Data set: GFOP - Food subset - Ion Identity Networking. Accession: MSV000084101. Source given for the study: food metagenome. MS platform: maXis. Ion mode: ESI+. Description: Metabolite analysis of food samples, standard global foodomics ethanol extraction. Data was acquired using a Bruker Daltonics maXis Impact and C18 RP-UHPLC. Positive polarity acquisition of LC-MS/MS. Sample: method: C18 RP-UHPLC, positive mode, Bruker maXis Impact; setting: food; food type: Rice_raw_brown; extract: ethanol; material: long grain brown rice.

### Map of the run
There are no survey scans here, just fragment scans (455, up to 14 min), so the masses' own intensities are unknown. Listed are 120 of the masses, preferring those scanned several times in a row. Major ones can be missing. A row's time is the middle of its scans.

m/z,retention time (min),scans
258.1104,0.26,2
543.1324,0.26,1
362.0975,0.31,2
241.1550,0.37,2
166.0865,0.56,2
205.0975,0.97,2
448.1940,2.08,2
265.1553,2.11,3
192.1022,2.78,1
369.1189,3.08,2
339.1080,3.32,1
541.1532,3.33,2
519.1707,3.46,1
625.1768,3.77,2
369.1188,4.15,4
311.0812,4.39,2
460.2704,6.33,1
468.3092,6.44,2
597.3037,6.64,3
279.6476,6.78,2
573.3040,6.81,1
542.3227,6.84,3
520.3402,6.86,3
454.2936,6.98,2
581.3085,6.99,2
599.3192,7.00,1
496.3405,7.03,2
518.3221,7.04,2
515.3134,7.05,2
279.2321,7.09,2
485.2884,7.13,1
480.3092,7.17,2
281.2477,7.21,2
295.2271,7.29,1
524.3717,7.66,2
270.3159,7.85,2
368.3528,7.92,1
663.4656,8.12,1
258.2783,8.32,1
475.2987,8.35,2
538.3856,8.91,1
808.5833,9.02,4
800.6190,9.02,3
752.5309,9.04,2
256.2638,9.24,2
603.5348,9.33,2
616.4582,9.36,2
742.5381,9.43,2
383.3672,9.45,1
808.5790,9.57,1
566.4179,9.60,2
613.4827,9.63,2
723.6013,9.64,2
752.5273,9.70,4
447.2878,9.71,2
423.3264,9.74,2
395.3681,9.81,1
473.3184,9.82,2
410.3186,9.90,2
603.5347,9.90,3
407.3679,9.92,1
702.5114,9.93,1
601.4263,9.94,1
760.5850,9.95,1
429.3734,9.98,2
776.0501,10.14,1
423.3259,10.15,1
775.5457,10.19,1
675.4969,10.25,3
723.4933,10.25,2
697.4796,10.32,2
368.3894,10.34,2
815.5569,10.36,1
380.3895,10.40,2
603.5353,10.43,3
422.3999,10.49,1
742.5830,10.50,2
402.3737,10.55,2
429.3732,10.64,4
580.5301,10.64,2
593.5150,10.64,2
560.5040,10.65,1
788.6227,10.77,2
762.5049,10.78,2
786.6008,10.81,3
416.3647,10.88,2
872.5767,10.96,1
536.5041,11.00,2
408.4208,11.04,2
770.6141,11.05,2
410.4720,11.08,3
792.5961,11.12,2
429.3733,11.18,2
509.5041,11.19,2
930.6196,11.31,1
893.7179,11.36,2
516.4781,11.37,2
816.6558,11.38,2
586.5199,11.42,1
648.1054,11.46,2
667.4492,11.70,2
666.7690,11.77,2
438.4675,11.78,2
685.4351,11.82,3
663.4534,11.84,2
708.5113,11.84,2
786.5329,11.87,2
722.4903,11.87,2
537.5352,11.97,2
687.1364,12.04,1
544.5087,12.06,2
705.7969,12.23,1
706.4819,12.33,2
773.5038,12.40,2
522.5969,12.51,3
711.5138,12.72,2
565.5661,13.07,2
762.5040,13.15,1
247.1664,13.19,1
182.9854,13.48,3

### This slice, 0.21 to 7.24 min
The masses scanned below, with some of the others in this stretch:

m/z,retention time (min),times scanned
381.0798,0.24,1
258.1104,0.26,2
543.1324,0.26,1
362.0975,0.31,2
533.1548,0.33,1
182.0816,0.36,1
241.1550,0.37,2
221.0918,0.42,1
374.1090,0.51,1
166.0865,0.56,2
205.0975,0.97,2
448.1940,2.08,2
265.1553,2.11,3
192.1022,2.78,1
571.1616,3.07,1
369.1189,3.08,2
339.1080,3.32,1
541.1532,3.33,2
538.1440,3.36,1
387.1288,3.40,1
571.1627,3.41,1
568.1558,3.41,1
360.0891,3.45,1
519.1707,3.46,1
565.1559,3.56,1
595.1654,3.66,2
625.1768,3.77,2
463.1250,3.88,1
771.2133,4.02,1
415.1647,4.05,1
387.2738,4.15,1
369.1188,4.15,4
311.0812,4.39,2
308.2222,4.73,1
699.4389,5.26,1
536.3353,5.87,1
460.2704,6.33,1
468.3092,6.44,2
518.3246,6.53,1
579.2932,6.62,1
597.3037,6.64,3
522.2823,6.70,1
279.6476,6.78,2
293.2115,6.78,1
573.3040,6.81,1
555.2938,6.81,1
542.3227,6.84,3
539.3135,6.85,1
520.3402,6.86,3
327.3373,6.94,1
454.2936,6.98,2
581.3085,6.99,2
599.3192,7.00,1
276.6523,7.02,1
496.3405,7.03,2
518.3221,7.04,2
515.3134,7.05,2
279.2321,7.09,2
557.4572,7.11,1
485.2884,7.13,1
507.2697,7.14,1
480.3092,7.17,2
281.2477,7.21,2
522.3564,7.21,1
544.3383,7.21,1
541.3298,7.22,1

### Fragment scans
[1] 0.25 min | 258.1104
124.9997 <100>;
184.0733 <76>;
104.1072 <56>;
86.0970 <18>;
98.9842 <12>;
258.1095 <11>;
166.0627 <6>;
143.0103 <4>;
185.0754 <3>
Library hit: Glycero-3-phosphocholine; C8H20NO6P; [M+H]+; C[N+](C)(C)CCOP(=O)([O-])OCC(O)CO. Class: Glycerophospholipids.
Peaks: m/z 258.1095 C8H21NO6P+ precursor | m/z 184.0733 C5H15NO4P+ phosphocholine head group | m/z 166.0627 C5H13NO3P+ (*P(=O)([O-])OCC[N+](C)(C)C) | m/z 124.9997 C2H6O4P+ loss of C6H15NO2 | m/z 104.1072 C5H14NO+ choline | m/z 98.9842 H4O4P+ loss of C8H17NO2 | m/z 86.0970 C5H12N+ loss of C3H9O6P

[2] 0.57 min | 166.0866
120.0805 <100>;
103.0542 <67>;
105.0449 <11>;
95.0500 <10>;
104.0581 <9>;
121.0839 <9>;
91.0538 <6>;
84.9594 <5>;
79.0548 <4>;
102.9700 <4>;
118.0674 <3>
Putatively Phenylalanine (C9H11NO2, [M+H]+): NC(Cc1ccccc1)C(=O)O. Belongs to Organic acids and derivatives / Carboxylic acids and derivatives.
Peaks: m/z 120.0805 C8H10N+ phenylalanine immonium | m/z 103.0542 C8H7+ loss of CH5NO2 | m/z 95.0500 C6H7O+ loss of C3H5NO | m/z 91.0538 C7H7+ benzyl/tropylium | m/z 79.0548 C6H7+ (*c1ccccc1)

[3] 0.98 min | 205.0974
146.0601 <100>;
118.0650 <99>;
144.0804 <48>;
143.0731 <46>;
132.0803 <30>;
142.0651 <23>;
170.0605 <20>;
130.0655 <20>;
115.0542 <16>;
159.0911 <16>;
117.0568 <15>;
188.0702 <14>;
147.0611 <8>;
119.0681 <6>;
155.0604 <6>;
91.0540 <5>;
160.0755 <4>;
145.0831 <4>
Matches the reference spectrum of Tryptophan. Formula C11H12N2O2, ion [M+H]+, structure NC(Cc1c[nH]c2ccccc12)C(=O)O. Class: Indoles and derivatives.
Peaks: m/z 188.0702 C11H10NO2+ loss of NH3 | m/z 170.0605 C11H8NO+ loss of H2O + NH3 | m/z 159.0911 C10H11N2+ tryptophan immonium | m/z 146.0601 C9H8NO+ loss of C2H5NO | m/z 144.0804 C10H10N+ loss of CH3NO2 | m/z 143.0731 C10H9N+• | m/z 142.0651 C10H8N+ loss of CH5NO2 | m/z 132.0803 C9H10N+ (*Cc1c[nH]c2ccccc12) | m/z 130.0655 C9H8N+ indolylmethyl (quinolinium) | m/z 118.0650 C8H8N+ (*c1c[nH]c2ccccc12) | m/z 117.0568 C8H7N+• | m/z 115.0542 C9H7+ loss of C2H6N2O2 | m/z 91.0540 C7H7+ loss of C4H6N2O2

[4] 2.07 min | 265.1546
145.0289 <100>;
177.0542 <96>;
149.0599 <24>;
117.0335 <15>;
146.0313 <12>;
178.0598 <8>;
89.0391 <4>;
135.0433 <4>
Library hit: Feruloylputrescine; C14H20N2O3; [M+H]+; COc1cc(C=CC(=O)NCCCCN)ccc1O. Compound class: Phenylpropanoids and polyketides > Cinnamic acids and derivatives.
Peaks: m/z 177.0542 C10H9O3+ feruloyl acylium | m/z 149.0599 C9H9O2+ (*C=Cc1ccc(O)c(OC)c1) | m/z 145.0289 C9H5O2+ | m/z 135.0433 C8H7O2+ loss of C6H14N2O | m/z 117.0335 C8H5O+ loss of C6H16N2O2 | m/z 89.0391 C7H5+ loss of C7H16N2O3

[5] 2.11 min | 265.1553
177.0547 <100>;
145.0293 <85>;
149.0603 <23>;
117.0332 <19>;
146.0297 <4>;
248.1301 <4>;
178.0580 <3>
Neutral formula C14H20N2O3 ([M+H]+); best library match Feruloylputrescine, SMILES COc1cc(C=CC(=O)NCCCCN)ccc1O. Stereochemistry is not determined.
Peaks: m/z 177.0547 C10H9O3+ feruloyl acylium | m/z 149.0603 C9H9O2+ (*C=Cc1ccc(O)c(OC)c1) | m/z 145.0293 C9H5O2+ | m/z 117.0332 C8H5O+ loss of C6H16N2O2

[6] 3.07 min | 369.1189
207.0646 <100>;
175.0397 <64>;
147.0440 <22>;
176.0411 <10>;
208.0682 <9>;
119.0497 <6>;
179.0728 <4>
Composition C17H21O9+; not identified further. Class: Cinnamic acids and derivatives.
Peaks: m/z 207.0646 C11H11O4+ loss of C6H10O5 | m/z 175.0397 C10H7O3+ loss of C7H14O6 | m/z 147.0440 C9H7O2+ | m/z 119.0497 C8H7O+

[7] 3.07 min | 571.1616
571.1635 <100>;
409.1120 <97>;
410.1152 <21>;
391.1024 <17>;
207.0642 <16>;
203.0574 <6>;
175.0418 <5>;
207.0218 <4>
Neutral formula C23H32O15 ([M+Na]+); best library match Sibiricose A1, SMILES COc1cc(C=CC(=O)OCC2OC(OC3(CO)OC(CO)C(O)C3O)C(O)C(O)C2O)cc(OC)c1O. The spectrum does not separate it from Sibiricose A6 (COc1cc(C=CC(=O)OC2C(O)C(CO)OC2(CO)OC2OC(CO)C(O)C(O)C2O)cc(OC)c1O). Compound class: Phenylpropanoids and polyketides > Cinnamic acids and derivatives.
Peaks: m/z 571.1635 C23H32NaO15+ precursor | m/z 409.1120 C17H22NaO10+ loss of C6H10O5

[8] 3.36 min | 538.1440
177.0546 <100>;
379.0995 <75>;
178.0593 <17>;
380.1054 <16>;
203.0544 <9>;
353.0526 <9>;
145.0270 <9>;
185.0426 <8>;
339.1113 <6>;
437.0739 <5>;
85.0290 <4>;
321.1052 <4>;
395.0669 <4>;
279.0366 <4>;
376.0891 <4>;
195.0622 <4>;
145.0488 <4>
Candidate ion formulas, none certain: C24H25N3NaO10+, score 0.39.

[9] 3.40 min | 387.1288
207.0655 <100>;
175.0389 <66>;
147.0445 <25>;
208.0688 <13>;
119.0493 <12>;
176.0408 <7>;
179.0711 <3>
Likely formula C17H22O10 ([M+H]+, ion C17H23O10+). Class: Cinnamic acids and derivatives.
Possible structures for C17H22O10 [M+H]+ (probability): COc1cc(C=CC(=O)OCC2OC(O)C(O)C(O)C2O)cc(OC)c1O, p=11% | Sinapoylhexoside, COc1cc(C=CC(=O)OC2OC(CO)C(O)C(O)C2O)cc(OC)c1O, p=10% | other, p=79%
Peaks: m/z 207.0655 C11H11O4+ loss of C6H12O6 | m/z 175.0389 C10H7O3+ | m/z 147.0445 C9H7O2+ | m/z 119.0493 C8H7O+

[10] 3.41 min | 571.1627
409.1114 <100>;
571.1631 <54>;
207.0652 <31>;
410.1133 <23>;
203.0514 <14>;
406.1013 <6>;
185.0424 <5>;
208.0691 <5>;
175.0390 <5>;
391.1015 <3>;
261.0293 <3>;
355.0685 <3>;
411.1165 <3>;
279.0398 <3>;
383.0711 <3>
[M+Na]+ of C23H32O15; probably Sibiricose A6, COc1cc(C=CC(=O)OC2C(O)C(CO)OC2(CO)OC2OC(CO)C(O)C(O)C2O)cc(OC)c1O or a near isomer.
Peaks: m/z 571.1631 C23H32NaO15+ precursor | m/z 409.1114 C17H22NaO10+ loss of C6H10O5 | m/z 207.0652 C11H11O4+ | m/z 185.0424 C6H10NaO5+ | m/z 175.0390 C10H7O3+

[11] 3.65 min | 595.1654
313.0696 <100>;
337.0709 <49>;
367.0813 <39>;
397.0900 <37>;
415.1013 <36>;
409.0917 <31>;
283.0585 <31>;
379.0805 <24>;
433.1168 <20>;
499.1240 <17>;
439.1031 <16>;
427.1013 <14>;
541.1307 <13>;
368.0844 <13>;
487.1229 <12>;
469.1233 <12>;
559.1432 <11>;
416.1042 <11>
Composition C27H31O15+; not identified further.
Peaks: m/z 559.1432 C27H27O13+ loss of 2 H2O | m/z 499.1240 C25H23O11+ | m/z 487.1229 C24H23O11+ loss of C3H8O4 | m/z 427.1013 C22H19O9+ loss of C5H12O6 | m/z 415.1013 C21H19O9+ loss of C6H12O6 | m/z 367.0813 C20H15O7+ | m/z 337.0709 C19H13O6+ | m/z 313.0696 C17H13O6+

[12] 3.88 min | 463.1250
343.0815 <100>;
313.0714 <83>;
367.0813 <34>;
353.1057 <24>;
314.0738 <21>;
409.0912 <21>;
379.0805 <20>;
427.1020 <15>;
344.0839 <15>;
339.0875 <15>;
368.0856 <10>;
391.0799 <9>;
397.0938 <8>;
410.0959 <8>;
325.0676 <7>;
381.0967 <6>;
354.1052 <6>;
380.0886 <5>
Composition C22H23O11+; not identified further. Class: Flavonoids.
Peaks: m/z 427.1020 C22H19O9+ loss of 2 H2O | m/z 409.0912 C22H17O8+ loss of 3 H2O | m/z 397.0938 C21H17O8+ | m/z 391.0799 C22H15O7+ | m/z 381.0967 C21H17O7+ | m/z 379.0805 C21H15O7+ | m/z 367.0813 C20H15O7+ | m/z 343.0815 C18H15O7+ loss of C4H8O4 | m/z 339.0875 C19H15O6+ loss of C3H8O5 | m/z 313.0714 C17H13O6+ loss of C5H10O5

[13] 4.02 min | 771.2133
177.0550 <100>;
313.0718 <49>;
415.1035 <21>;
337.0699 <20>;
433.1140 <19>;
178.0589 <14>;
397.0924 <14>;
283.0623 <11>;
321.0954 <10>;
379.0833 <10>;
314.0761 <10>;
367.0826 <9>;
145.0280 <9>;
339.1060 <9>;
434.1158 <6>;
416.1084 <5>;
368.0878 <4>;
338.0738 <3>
Composition C37H39O18+; not identified further.
Peaks: m/z 433.1140 C21H21O10+ | m/z 415.1035 C21H19O9+ | m/z 397.0924 C21H17O8+ | m/z 367.0826 C20H15O7+ | m/z 337.0699 C19H13O6+ | m/z 313.0718 C17H13O6+ | m/z 177.0550 C10H9O3+ | m/z 145.0280 C9H5O2+

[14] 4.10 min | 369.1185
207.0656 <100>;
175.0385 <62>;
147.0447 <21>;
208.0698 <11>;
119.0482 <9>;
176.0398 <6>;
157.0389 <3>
Composition C17H21O9+; not identified further. Class: Cinnamic acids and derivatives.
Peaks: m/z 207.0656 C11H11O4+ loss of C6H10O5 | m/z 175.0385 C10H7O3+ loss of C7H14O6 | m/z 147.0447 C9H7O2+

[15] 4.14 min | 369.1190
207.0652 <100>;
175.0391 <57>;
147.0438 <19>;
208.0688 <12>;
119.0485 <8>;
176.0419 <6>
Composition C17H21O9+; not identified further. Class: Cinnamic acids and derivatives.
Peaks: m/z 207.0652 C11H11O4+ loss of C6H10O5 | m/z 175.0391 C10H7O3+ loss of C7H14O6 | m/z 147.0438 C9H7O2+ | m/z 119.0485 C8H7O+

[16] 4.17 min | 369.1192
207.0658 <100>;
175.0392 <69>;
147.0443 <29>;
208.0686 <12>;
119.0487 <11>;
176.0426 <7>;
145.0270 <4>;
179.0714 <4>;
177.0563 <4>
Composition C17H21O9+; not identified further. Class: Cinnamic acids and derivatives.
Peaks: m/z 207.0658 C11H11O4+ loss of C6H10O5 | m/z 179.0714 C10H11O3+ loss of C7H10O6 | m/z 175.0392 C10H7O3+ loss of C7H14O6 | m/z 147.0443 C9H7O2+ | m/z 119.0487 C8H7O+

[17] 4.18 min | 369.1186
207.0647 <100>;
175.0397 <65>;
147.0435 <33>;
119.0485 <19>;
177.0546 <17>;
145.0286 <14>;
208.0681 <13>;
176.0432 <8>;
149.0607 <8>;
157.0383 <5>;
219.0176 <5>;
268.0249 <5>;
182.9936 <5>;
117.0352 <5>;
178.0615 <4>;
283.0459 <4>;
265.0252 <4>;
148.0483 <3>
Composition C17H21O9+; not identified further.
Possible structures for C17H22O10 [M+H-H2O]+ (probability): Sinapoylhexoside, COc1cc(C=CC(=O)OC2OC(CO)C(O)C(O)C2O)cc(OC)c1O, p=6% | COc1cc(C=CC(=O)OCC(O)C(O)C(O)C(O)C=O)cc(OC)c1O, p=4% | other, p=90%
Peaks: m/z 283.0459 C12H11O8+ loss of C5H10O | m/z 207.0647 C11H11O4+ loss of C6H10O5 | m/z 177.0546 C10H9O3+ loss of C7H12O6 | m/z 175.0397 C10H7O3+ loss of C7H14O6 | m/z 149.0607 C9H9O2+ | m/z 147.0435 C9H7O2+ | m/z 145.0286 C9H5O2+ | m/z 119.0485 C8H7O+

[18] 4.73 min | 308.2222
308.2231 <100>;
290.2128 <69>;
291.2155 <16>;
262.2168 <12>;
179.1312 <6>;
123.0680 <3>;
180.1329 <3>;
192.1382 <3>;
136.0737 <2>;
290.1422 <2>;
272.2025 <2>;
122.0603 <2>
Likely formula C18H29NO3 ([M+H]+, ion C18H30NO3+).
Possible structures for C18H29NO3 [M+H]+ (probability): 1-hydroxy-12-(5-hydroxy-6-methylpyridin-2-yl)dodecan-6-one, Cc1nc(CCCCCCC(=O)CCCCCO)ccc1O, p=6% | 12-(4-hydroxyanilino)dodecanoic acid, O=C(O)CCCCCCCCCCCNc1ccc(O)cc1, p=4% | O=C(O)CC1(CN2CC3(CCCCC3)CC2=O)CCCCC1, p=3% | other, p=87%
Peaks: m/z 308.2231 C18H30NO3+ precursor | m/z 290.2128 C18H28NO2+ loss of H2O | m/z 262.2168 C17H28NO+ loss of CH2O2 | m/z 192.1382 C12H18NO+ loss of C6H12O2

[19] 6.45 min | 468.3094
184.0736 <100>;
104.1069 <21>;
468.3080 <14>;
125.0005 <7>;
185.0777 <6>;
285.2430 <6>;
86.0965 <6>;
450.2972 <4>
LPC 14:0, C22H46NO7P, [M+H]+; lysophosphatidylcholine by its class-specific fragments. Branching and the place of the chain on the backbone are not determined.
Peaks: m/z 468.3080 C22H47NO7P+ precursor | m/z 450.2972 C22H45NO6P+ loss of H2O | m/z 285.2430 C17H33O3+ loss of C5H14NO4P | m/z 184.0736 C5H15NO4P+ | m/z 125.0005 C2H6O4P+ | m/z 104.1069 C5H14NO+ | m/z 86.0965 C5H12N+

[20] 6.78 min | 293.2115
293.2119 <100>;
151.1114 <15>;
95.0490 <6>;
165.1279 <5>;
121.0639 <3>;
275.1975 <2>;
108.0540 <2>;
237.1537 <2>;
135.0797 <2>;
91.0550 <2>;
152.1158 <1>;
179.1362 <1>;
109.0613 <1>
Composition C18H29O3+; not identified further. This scan alone may not settle the call.
Peaks: m/z 293.2119 C18H29O3+ precursor | m/z 165.1279 C11H17O+ loss of C7H12O2 | m/z 151.1114 C10H15O+ loss of C8H14O2 | m/z 135.0797 C9H11O+ loss of C9H18O2 | m/z 95.0490 C6H7O+ loss of C12H22O2 | m/z 91.0550 C7H7+

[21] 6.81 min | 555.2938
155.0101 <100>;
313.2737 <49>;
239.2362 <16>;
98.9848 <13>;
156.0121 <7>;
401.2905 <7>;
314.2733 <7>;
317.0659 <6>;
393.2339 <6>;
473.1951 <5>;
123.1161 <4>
Likely the lipid LPI 16:0 (C25H49O12P, [M+H-H2O]+).
Peaks: m/z 401.2905 C22H41O6+ loss of C3H7O5P | m/z 313.2737 C19H37O3+ | m/z 239.2362 C16H31O+ | m/z 155.0101 C3H8O5P+ | m/z 98.9848 H4O4P+

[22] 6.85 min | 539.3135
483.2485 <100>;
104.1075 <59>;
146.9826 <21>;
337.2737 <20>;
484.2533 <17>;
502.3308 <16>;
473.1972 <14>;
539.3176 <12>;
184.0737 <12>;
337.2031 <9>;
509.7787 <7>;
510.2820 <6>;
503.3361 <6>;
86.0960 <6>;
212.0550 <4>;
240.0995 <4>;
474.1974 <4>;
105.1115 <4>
Low-mass fragments fit 104.1075 C5H14NO+, 86.0960 C5H12N+.

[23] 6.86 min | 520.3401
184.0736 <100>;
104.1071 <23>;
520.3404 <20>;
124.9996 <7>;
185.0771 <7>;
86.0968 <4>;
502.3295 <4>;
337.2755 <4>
lysophosphatidylcholine; LPC 18:2; C26H50NO7P; [M+H]+. The chain is known only by its carbons and double bonds.
Peaks: m/z 520.3404 C26H51NO7P+ precursor | m/z 184.0736 C5H15NO4P+ | m/z 124.9996 C2H6O4P+ | m/z 104.1071 C5H14NO+ | m/z 86.0968 C5H12N+

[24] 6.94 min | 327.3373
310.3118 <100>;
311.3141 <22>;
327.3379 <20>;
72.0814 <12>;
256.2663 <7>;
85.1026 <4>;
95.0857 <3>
Likely formula C20H42N2O ([M+H]+, ion C20H43N2O+). Class: Fatty Acyls.
Peaks: m/z 327.3379 C20H43N2O+ precursor | m/z 310.3118 C20H40NO+ loss of NH3 | m/z 72.0814 C4H10N+

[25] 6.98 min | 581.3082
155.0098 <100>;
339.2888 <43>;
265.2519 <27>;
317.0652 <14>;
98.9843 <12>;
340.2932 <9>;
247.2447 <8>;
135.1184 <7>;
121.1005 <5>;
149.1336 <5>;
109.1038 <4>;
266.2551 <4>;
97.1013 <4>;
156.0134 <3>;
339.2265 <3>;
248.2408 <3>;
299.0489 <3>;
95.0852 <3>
Tentatively the lipid LPI 18:1 (C27H51O12P, [M+H-H2O]+).
Peaks: m/z 339.2888 C21H39O3+ | m/z 265.2519 C18H33O+ | m/z 155.0098 C3H8O5P+ | m/z 149.1336 C11H17+ | m/z 121.1005 C9H13+ | m/z 98.9843 H4O4P+

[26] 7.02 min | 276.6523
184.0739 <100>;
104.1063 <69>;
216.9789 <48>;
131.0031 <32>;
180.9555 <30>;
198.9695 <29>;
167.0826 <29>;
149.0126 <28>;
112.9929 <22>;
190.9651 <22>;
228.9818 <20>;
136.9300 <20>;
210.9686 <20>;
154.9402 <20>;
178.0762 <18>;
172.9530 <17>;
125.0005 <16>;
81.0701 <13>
Likely inorganic or metal-containing ion. This scan alone may not settle the call.

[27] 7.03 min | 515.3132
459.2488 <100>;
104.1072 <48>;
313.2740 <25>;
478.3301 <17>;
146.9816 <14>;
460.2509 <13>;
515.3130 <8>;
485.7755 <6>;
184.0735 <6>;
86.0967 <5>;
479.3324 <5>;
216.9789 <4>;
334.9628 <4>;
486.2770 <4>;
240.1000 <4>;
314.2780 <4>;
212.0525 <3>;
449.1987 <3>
Candidate ion formulas, none certain: C29H43N2O6+, score 0.10. Losses from the precursor: C4H8 to 459.2488. Low-mass fragments fit 104.1072 C5H14NO+, 86.0967 C5H12N+.

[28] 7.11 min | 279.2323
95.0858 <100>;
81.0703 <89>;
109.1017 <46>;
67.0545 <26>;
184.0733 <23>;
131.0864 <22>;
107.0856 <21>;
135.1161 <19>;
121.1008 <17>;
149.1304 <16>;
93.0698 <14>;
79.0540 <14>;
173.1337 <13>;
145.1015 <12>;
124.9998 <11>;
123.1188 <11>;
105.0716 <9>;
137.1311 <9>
Likely the lipid FA 18:3 (C18H30O2, [M+H]+).
Peaks: m/z 145.1015 C11H13+ | m/z 135.1161 C10H15+ loss of C8H16O2 | m/z 131.0864 C10H11+ | m/z 121.1008 C9H13+ loss of C9H18O2 | m/z 109.1017 C8H13+ loss of C10H18O2 | m/z 107.0856 C8H11+ loss of C10H20O2 | m/z 95.0858 C7H11+ loss of C11H20O2 | m/z 93.0698 C7H9+ loss of C11H22O2 | m/z 81.0703 C6H9+ loss of C12H22O2 | m/z 79.0540 C6H7+ | m/z 67.0545 C5H7+

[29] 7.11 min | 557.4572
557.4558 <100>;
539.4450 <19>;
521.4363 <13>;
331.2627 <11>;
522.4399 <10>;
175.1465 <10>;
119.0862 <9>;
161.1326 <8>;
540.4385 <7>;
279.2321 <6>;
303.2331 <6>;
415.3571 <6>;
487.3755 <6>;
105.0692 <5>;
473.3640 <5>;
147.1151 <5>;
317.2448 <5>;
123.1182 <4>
Elutes with scan 28, and the two masses fit one molecule, C18H30O2, as [M+H]+ there and [2M+H]+ here. That would make the ion C36H61O4+.
Peaks: m/z 557.4558 C36H61O4+ precursor | m/z 539.4450 C36H59O3+ loss of H2O | m/z 521.4363 C36H57O2+ loss of 2 H2O | m/z 473.3640 C30H49O4+ loss of C6H12 | m/z 415.3571 C28H47O2+ loss of C8H14O2 | m/z 331.2627 C22H35O2+ | m/z 303.2331 C20H31O2+ | m/z 279.2321 C18H31O2+ | m/z 161.1326 C12H17+ | m/z 119.0862 C9H11+ | m/z 105.0692 C8H9+

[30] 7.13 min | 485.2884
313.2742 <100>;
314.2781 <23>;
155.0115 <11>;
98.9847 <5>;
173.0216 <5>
C22H45O9P, seen as [M+H]+: LPG 16:0.
Peaks: m/z 313.2742 C19H37O3+ loss of C3H9O6P | m/z 173.0216 C3H10O6P+ | m/z 155.0115 C3H8O5P+

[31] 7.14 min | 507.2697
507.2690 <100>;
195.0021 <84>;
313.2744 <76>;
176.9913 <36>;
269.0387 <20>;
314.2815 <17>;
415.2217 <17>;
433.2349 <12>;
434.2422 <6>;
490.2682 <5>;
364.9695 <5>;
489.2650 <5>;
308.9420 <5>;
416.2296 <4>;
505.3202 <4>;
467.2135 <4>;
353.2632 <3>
Comes out with scan 30, and the two masses fit one molecule, C22H45O9P, as [M+H]+ there and [M+Na]+ here. Lipid LPG 16:0 (C22H45O9P, [M+Na]+); chains and positions are not fixed.
Peaks: m/z 507.2690 C22H45NaO9P+ precursor | m/z 415.2217 C19H37NaO6P+ loss of C3H8O3 | m/z 313.2744 C19H37O3+ loss of C3H8NaO6P | m/z 195.0021 C3H9NaO6P+

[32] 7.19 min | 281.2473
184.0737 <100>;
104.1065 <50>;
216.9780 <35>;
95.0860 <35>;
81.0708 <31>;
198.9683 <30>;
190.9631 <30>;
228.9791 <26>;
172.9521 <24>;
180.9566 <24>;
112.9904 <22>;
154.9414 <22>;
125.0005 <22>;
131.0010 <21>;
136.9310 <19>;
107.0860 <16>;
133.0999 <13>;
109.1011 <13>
Low-mass fragments fit 109.1011 C8H13+, 107.0860 C8H11+, 95.0860 C7H11+.

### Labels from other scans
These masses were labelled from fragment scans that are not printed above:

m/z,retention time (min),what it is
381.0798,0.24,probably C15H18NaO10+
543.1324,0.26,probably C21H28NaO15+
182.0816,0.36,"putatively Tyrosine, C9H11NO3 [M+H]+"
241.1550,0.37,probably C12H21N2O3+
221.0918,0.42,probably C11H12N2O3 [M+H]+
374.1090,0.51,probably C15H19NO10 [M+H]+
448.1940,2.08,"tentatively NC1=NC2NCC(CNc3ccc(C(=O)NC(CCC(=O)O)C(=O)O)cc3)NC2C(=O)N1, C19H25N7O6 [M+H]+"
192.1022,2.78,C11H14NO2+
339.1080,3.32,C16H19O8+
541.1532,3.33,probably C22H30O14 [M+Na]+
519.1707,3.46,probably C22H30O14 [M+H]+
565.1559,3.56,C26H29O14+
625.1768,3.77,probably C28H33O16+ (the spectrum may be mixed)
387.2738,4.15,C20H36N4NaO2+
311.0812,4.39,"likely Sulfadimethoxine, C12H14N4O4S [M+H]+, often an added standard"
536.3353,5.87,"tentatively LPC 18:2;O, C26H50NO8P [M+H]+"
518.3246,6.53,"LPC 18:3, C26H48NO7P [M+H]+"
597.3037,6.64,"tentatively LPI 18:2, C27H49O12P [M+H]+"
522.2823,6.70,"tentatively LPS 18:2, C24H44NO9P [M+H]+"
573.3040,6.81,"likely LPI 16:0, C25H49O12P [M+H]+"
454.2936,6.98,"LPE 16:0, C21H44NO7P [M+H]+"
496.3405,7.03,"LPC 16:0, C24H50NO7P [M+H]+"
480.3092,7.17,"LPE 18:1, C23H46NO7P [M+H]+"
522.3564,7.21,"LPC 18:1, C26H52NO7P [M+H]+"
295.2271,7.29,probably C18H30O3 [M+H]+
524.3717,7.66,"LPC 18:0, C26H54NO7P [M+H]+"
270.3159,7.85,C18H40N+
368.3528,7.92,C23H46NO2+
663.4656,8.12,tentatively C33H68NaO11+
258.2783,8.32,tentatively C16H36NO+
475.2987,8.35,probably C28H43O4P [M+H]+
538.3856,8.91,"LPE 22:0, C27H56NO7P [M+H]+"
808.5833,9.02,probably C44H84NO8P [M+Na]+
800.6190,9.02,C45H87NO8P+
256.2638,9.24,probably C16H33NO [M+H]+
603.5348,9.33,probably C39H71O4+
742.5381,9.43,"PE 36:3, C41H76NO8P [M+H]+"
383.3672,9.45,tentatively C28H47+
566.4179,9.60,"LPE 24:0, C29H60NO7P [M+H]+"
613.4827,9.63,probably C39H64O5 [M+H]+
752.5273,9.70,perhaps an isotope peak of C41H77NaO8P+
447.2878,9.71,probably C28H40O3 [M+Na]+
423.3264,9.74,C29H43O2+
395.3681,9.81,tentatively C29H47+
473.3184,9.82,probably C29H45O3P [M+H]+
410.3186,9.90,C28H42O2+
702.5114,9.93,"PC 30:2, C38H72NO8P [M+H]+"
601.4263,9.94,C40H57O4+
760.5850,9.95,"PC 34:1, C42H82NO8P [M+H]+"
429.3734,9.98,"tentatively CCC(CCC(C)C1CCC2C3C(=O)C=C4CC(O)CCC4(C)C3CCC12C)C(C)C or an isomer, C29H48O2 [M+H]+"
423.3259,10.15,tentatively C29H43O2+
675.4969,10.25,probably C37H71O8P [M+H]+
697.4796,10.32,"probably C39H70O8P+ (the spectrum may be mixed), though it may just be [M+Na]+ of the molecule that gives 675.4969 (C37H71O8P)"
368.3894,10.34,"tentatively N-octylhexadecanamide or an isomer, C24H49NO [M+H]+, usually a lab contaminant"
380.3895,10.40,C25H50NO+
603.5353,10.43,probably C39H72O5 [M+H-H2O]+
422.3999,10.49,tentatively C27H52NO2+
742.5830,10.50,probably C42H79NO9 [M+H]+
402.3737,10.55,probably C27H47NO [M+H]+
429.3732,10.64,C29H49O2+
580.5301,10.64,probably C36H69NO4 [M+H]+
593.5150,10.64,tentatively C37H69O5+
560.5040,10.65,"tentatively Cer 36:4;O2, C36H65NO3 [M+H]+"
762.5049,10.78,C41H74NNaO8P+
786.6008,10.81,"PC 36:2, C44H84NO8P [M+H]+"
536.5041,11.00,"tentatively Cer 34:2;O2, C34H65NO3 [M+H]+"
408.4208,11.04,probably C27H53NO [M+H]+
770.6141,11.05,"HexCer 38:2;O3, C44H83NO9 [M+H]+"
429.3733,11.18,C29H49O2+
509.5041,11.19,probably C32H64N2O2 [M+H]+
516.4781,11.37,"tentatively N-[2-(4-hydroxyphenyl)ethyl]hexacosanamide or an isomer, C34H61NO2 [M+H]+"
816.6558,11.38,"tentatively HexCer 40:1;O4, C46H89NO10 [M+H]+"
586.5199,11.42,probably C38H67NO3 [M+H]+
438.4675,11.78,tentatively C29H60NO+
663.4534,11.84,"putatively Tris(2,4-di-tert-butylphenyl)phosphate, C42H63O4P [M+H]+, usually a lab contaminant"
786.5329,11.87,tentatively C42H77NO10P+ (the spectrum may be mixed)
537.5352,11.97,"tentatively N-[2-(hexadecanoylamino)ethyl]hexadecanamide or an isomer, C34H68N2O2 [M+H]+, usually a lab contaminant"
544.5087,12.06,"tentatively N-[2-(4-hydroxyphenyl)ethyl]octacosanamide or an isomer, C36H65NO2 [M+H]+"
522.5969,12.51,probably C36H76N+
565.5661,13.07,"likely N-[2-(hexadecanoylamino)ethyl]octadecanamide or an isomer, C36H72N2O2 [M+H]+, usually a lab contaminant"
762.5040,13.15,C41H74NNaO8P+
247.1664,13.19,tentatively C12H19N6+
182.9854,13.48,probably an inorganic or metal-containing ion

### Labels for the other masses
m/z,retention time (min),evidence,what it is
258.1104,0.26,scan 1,"putatively Glycero-3-phosphocholine, C8H20NO6P [M+H]+"
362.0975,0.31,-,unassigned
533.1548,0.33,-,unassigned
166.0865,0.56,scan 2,"putatively Phenylalanine, C9H11NO2 [M+H]+"
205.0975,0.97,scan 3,"putatively Tryptophan, C11H12N2O2 [M+H]+"
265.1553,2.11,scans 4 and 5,"putatively Feruloylputrescine, C14H20N2O3 [M+H]+"
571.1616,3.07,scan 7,"putatively Sibiricose A1 or an isomer, C23H32O15 [M+Na]+"
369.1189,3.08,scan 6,C17H21O9+
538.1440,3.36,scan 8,unassigned
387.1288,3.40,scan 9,probably C17H22O10 [M+H]+
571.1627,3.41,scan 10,"likely Sibiricose A6 or an isomer, C23H32O15 [M+Na]+"
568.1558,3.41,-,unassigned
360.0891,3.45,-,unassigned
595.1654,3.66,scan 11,C27H31O15+
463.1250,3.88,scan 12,C22H23O11+
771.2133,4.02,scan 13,C37H39O18+
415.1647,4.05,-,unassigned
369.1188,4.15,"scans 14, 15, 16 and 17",C17H21O9+
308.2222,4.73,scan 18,probably C18H29NO3 [M+H]+
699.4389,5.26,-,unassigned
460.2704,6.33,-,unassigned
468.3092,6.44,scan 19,"LPC 14:0, C22H46NO7P [M+H]+"
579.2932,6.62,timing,probably [M+H-H2O]+ of the molecule that gives 597.3037 (tentatively LPI 18:2)
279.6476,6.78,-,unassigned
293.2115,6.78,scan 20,probably C18H29O3+
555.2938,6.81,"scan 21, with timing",probably [M+H-H2O]+ of the molecule that gives 573.3040 (likely LPI 16:0)
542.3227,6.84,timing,probably [M+Na]+ of the molecule that gives 520.3402 (LPC 18:2)
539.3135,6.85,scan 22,unassigned
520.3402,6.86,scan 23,"LPC 18:2, C26H50NO7P [M+H]+"
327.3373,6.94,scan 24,probably C20H42N2O [M+H]+
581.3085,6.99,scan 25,"tentatively LPI 18:1, C27H51O12P [M+H-H2O]+"
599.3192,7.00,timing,probably [M+H]+ of the molecule that gives 581.3085 (tentatively LPI 18:1)
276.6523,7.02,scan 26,probably an inorganic or metal-containing ion
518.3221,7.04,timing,probably [M+Na]+ of the molecule that gives 496.3405 (LPC 16:0)
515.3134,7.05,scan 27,unassigned
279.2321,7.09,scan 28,"likely FA 18:3, C18H30O2 [M+H]+"
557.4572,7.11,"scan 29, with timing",probably [2M+H]+ of the molecule that gives 279.2321 (likely FA 18:3)
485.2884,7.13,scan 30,"putatively LPG 16:0, C22H45O9P [M+H]+"
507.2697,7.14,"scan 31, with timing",probably [M+Na]+ of the molecule that gives 485.2884 (putatively LPG 16:0)
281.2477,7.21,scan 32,unassigned
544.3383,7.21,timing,probably [M+Na]+ of the molecule that gives 522.3564 (LPC 18:1)
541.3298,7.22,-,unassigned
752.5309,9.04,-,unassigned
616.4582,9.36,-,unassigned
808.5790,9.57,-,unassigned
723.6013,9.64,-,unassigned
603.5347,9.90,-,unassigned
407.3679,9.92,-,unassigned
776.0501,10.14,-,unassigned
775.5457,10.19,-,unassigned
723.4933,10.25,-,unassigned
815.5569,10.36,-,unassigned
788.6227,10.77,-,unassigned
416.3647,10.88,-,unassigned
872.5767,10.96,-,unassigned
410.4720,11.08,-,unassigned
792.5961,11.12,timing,probably [M+Na]+ of the molecule that gives 770.6141 (HexCer 38:2;O3)
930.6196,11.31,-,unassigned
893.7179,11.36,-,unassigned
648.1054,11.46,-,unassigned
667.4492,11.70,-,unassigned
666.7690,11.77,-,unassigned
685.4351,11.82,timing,"probably [M+Na]+ of the molecule that gives 663.4534 (putatively Tris(2,4-di-tert-butylphenyl)phosphate), usually a lab contaminant"
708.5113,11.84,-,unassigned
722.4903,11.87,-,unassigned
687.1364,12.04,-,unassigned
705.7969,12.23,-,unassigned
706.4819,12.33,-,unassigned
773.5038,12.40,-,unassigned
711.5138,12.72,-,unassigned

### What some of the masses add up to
- At 6.64 min, 2 masses probably come from one molecule, tentatively LPI 18:2 (C27H49O12P): 597.3037 [M+H]+ and 579.2932 [M+H-H2O]+.
- At 6.81 min, 2 masses probably come from one molecule, likely LPI 16:0 (C25H49O12P): 573.3040 [M+H]+ and 555.2938 [M+H-H2O]+.
- At 6.86 min, 2 masses probably come from one molecule, LPC 18:2 (C26H50NO7P): 520.3402 [M+H]+ and 542.3227 [M+Na]+.
- At 6.99 min, 2 masses probably come from one molecule, tentatively LPI 18:1 (C27H51O12P): 581.3085 [M+H-H2O]+ and 599.3192 [M+H]+.
- At 7.03 min, 2 masses probably come from one molecule, LPC 16:0 (C24H50NO7P): 496.3405 [M+H]+ and 518.3221 [M+Na]+.
- At 7.09 min, 2 masses probably come from one molecule, likely FA 18:3 (C18H30O2): 279.2321 [M+H]+ and 557.4572 [2M+H]+.
- At 7.13 min, 2 masses probably come from one molecule, putatively LPG 16:0 (C22H45O9P): 485.2884 [M+H]+ and 507.2697 [M+Na]+.
- At 7.21 min, 2 masses probably come from one molecule, LPC 18:1 (C26H52NO7P): 522.3564 [M+H]+ and 544.3383 [M+Na]+.
- At 11.05 min, 2 masses probably come from one molecule, HexCer 38:2;O3 (C44H83NO9): 770.6141 [M+H]+ and 792.5961 [M+Na]+.
- At 11.84 min, 2 masses probably come from one molecule, putatively Tris(2,4-di-tert-butylphenyl)phosphate (C42H63O4P), usually a lab contaminant: 663.4534 [M+H]+ and 685.4351 [M+Na]+.